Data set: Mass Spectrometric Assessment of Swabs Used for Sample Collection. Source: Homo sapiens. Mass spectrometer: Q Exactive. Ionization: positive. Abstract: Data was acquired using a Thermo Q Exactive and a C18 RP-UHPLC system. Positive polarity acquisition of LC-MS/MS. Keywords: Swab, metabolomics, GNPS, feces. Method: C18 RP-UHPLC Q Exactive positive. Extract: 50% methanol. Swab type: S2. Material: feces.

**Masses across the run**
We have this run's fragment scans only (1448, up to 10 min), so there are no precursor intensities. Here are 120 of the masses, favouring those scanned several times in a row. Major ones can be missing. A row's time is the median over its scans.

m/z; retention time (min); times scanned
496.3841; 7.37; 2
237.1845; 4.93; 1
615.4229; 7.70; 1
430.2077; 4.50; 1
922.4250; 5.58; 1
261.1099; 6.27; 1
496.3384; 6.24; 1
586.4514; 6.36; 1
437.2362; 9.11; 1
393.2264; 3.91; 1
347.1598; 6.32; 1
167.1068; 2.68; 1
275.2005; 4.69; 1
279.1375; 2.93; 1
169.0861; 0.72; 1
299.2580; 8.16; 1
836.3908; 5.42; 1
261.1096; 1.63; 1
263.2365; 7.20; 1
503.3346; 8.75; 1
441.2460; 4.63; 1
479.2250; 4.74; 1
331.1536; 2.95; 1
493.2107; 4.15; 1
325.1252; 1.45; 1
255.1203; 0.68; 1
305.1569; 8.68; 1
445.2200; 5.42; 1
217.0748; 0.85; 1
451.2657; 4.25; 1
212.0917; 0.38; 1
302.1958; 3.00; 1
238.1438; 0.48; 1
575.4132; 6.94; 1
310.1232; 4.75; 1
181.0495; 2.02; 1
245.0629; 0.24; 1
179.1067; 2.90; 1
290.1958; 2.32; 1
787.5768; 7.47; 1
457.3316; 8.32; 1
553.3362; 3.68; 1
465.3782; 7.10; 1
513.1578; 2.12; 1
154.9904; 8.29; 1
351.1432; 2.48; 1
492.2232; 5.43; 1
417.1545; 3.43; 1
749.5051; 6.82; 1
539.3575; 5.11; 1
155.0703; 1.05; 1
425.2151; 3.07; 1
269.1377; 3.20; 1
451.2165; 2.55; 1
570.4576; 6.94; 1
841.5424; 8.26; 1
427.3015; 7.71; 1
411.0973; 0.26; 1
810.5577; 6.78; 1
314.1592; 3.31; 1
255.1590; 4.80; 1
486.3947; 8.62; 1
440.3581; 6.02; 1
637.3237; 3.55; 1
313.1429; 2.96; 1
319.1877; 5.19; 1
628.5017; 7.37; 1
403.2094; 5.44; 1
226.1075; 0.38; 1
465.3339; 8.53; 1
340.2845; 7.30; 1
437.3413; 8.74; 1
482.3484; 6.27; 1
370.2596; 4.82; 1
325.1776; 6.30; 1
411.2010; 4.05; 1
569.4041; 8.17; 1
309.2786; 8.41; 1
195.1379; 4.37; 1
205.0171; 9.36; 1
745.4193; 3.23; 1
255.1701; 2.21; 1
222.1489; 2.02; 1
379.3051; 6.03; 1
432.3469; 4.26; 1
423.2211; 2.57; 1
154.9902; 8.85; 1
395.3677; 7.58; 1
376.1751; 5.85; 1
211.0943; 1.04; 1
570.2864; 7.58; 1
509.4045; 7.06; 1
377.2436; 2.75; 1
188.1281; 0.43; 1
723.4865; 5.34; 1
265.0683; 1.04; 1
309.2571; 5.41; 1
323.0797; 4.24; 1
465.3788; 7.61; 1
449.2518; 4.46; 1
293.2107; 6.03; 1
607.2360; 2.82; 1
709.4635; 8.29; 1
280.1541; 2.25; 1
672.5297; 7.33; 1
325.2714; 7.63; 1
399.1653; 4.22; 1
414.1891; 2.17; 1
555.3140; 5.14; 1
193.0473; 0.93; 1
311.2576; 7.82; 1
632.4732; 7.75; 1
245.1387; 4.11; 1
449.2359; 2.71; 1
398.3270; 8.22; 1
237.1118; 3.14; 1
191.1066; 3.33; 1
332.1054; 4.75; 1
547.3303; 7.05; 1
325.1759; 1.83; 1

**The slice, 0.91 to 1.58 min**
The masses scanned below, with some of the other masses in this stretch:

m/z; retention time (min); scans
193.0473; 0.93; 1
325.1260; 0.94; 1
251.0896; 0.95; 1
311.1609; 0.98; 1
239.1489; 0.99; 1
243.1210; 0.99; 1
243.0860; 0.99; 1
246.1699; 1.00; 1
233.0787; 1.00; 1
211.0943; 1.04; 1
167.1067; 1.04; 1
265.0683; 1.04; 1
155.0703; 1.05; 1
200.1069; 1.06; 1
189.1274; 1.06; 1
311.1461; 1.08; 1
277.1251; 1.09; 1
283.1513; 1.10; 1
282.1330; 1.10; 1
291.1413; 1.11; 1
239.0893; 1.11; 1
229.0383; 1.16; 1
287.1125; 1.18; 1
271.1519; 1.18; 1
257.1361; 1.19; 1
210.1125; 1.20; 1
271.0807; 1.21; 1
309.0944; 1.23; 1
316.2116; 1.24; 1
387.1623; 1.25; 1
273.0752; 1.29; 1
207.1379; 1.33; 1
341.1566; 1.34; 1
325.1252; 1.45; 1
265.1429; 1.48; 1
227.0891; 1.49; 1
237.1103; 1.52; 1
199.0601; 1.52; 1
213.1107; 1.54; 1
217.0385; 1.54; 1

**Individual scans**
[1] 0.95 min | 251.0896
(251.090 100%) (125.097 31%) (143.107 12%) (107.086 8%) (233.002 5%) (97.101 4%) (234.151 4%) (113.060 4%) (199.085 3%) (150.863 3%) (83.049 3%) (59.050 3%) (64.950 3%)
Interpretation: Best ion formula, uncertain: C11H16NaO5+. This ion alone may not settle the call. (p = 0.59)

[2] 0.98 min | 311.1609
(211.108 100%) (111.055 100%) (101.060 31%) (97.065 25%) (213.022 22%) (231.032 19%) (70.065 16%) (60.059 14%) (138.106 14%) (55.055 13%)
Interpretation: Fragments with one fitting formula: 111.055 C5H7N2O+, 101.060 C5H9O2+, 97.065 C6H9O+, 70.065 C4H8N+, 55.055 C4H7+. Commonly read as 70.065 (proline immonium), though other structures fit. Tentative formulas, best first: C15H23N2O5+ 0.14. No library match.

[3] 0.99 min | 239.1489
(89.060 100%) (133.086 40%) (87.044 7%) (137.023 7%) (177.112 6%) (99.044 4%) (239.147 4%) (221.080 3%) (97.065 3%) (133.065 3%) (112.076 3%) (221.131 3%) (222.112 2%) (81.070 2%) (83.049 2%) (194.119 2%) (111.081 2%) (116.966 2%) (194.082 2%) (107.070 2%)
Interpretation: [M+H]+ of C10H22O6; a weak lead is pentaethylene glycol, OCCOCCOCCOCCOCCO or something close to it. (p = 0.58).
Ranked candidates for C10H22O6 [M+H]+:
pentaethylene glycol, OCCOCCOCCOCCOCCO 44%
other 56%

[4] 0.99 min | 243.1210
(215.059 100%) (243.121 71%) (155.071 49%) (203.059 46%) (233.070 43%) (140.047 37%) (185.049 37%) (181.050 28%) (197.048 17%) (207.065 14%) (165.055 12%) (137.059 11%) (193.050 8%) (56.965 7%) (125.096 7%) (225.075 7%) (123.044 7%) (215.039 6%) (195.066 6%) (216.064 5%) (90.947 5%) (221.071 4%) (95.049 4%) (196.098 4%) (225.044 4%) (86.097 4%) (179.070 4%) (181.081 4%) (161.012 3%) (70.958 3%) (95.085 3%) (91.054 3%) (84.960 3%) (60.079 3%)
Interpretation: Fragments with one fitting formula: 155.071 C8H11O3+, 125.096 C8H13O+. No confident formula. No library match.

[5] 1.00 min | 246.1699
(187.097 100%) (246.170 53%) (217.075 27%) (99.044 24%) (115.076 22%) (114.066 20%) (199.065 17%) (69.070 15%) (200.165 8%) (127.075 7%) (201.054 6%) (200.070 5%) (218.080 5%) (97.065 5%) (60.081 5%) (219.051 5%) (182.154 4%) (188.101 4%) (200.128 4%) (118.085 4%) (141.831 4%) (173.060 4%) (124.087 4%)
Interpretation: Mass differences fit C3H9N to 187.097. C12H24NO4+; most likely C12H24NO4 as [M]+. No structure assigned. (p = 0.84)

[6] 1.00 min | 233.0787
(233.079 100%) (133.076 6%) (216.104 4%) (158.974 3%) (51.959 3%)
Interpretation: Best ion formula, uncertain: C11H14NaO4+. A better scan would help confirm this.

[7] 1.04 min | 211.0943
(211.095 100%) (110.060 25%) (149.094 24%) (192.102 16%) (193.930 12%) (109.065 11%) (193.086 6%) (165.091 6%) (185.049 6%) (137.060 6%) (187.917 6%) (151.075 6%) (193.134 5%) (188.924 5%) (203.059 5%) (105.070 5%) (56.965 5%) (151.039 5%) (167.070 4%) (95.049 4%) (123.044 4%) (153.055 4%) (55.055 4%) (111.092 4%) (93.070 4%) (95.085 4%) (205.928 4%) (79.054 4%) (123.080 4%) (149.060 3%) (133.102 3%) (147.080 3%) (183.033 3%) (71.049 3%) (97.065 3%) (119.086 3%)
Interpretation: Best ion formula, uncertain: C9H16NaO4+. This ion alone may not settle the call.

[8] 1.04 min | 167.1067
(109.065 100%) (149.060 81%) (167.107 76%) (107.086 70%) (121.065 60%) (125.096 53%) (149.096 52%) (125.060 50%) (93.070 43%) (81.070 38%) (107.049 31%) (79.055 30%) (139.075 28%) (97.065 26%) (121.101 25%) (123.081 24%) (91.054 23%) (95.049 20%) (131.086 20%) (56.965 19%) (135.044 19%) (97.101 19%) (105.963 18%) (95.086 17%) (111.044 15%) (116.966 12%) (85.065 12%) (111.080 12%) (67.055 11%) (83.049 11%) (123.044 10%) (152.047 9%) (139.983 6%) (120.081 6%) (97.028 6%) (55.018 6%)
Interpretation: Mass differences fit H2O to 149.096, C2H2O to 125.096, C2H6O to 121.065, C2H4O2 to 107.086. C10H15O2+; most likely C10H14O2 as [M+H]+. No structure assigned. (p = 0.83)

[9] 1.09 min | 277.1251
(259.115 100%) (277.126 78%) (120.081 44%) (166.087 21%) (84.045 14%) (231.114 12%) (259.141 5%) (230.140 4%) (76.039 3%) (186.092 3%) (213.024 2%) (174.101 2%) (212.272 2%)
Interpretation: Mass differences fit H2O to 259.115. No confident formula. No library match.

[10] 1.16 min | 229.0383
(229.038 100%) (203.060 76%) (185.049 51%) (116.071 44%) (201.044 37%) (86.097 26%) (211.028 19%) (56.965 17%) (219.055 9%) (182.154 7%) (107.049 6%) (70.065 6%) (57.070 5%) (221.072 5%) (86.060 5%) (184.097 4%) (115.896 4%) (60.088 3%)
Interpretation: Likely metal adduct ion. A better scan would help confirm this. (p = 0.70)

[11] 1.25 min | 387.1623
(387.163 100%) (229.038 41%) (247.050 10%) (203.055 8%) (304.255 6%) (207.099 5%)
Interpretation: Mass differences fit C6H12O6 to 207.099. Best ion formula, uncertain: C16H28NaO9+. A better scan would help confirm this.

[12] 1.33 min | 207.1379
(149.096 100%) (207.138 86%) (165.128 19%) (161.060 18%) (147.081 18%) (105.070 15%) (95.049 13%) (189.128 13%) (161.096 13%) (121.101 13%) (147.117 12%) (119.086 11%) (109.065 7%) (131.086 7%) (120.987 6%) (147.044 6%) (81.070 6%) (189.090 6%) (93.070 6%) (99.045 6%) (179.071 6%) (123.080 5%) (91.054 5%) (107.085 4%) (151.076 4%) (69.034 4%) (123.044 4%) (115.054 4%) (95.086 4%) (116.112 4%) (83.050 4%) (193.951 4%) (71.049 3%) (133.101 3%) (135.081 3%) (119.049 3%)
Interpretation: Mass differences fit H2O to 189.128, C2H2O to 165.128, C2H6O to 161.096, C2H4O2 to 147.117. C13H19O2+; most likely C13H18O2 as [M+H]+. No structure assigned. (p = 0.76).
Ranked candidates for C13H18O2 [M+H]+:
4-Oxo-b-ionone, CC(=O)C=CC1=C(C)C(=O)CCC1(C)C 7%
CC1=CCC2(O1)C(C)=CC(=O)CC2(C)C 6%
3,5,5-trimethyl-4-[(E)-3-oxobut-1-enyl]cyclohex-3-en-1-one, CC(=O)C=CC1=C(C)CC(=O)CC1(C)C 5%
other 82%

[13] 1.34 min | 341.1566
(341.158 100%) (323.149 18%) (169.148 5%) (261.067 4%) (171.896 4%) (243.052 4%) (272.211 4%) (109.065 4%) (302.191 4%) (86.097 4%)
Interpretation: Fragments with one fitting formula: 109.065 C7H9O+, 86.097 C5H12N+. Commonly read as 86.097 (leucine or isoleucine immonium), though other structures fit. No confident formula. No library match.

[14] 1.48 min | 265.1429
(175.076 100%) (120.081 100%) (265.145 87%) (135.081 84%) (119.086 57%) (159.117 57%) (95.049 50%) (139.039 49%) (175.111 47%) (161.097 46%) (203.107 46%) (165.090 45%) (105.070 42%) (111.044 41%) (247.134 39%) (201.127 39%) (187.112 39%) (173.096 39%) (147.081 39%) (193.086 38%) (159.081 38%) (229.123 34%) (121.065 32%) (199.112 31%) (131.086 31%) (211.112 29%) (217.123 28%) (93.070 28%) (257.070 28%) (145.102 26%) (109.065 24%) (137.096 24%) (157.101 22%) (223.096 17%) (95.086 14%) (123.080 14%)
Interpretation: Mass differences fit H2O to 247.134, 2 H2O to 229.123, CH2O2 + H2O to 201.127, C6H10O4 to 119.086. Fragments with one fitting formula: 159.117 C12H15+, 135.081 C9H11O+, 120.081 C8H10N+, 119.086 C9H11+, 95.049 C6H7O+. Commonly read as 120.081 (phenylalanine immonium), though other structures fit. No confident formula. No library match.

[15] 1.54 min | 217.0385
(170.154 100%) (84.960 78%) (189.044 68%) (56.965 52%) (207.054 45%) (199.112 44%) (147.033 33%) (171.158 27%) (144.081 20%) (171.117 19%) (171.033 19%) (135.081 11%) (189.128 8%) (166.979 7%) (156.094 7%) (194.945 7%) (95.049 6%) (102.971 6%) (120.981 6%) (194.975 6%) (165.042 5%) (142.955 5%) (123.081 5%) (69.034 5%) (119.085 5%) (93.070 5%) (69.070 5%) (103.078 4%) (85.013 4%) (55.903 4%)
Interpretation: Probably not a sample metabolite as such: calcium adduct ion, CaC7H13O5+. (p = 0.69)

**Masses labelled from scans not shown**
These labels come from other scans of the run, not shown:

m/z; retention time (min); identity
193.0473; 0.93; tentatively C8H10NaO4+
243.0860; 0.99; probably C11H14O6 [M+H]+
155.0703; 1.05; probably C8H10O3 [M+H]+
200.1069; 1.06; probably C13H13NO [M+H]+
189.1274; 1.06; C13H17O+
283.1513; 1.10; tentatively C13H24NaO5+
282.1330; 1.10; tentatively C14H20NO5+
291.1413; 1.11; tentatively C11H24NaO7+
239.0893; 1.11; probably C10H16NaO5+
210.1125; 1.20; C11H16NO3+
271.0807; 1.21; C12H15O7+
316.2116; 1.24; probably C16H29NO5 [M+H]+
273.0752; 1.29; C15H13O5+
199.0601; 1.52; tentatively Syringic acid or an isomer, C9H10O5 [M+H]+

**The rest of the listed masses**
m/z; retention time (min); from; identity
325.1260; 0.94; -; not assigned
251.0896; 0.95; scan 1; tentatively C11H16NaO5+
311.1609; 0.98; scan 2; not assigned
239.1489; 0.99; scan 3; tentatively pentaethylene glycol or an isomer, C10H22O6 [M+H]+, usually a lab contaminant
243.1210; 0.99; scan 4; not assigned
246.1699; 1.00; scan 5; probably C12H24NO4 [M]+
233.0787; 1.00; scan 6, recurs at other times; tentatively C11H14NaO4+ (perhaps background, or a peak's tail)
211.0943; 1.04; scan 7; tentatively C9H16NaO4+
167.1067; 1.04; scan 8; probably C10H14O2 [M+H]+
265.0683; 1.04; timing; probably [M+Na]+ of the molecule that gives 243.0860 (C11H14O6)
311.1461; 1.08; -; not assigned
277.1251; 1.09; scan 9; not assigned
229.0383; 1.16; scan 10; probably a metal adduct ion
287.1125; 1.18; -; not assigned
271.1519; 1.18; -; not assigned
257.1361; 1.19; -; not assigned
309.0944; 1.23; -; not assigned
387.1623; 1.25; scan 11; tentatively C16H28NaO9+
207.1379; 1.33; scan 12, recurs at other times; probably C13H18O2 [M+H]+ (perhaps background, or a peak's tail)
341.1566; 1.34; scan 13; not assigned
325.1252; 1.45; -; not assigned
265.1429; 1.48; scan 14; not assigned
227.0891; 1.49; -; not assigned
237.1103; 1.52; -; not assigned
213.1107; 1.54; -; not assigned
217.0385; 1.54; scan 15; probably a calcium adduct ion

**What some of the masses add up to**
- At 0.99 min, 2 masses probably come from one molecule, C11H14O6: 243.0860 [M+H]+ and 265.0683 [M+Na]+.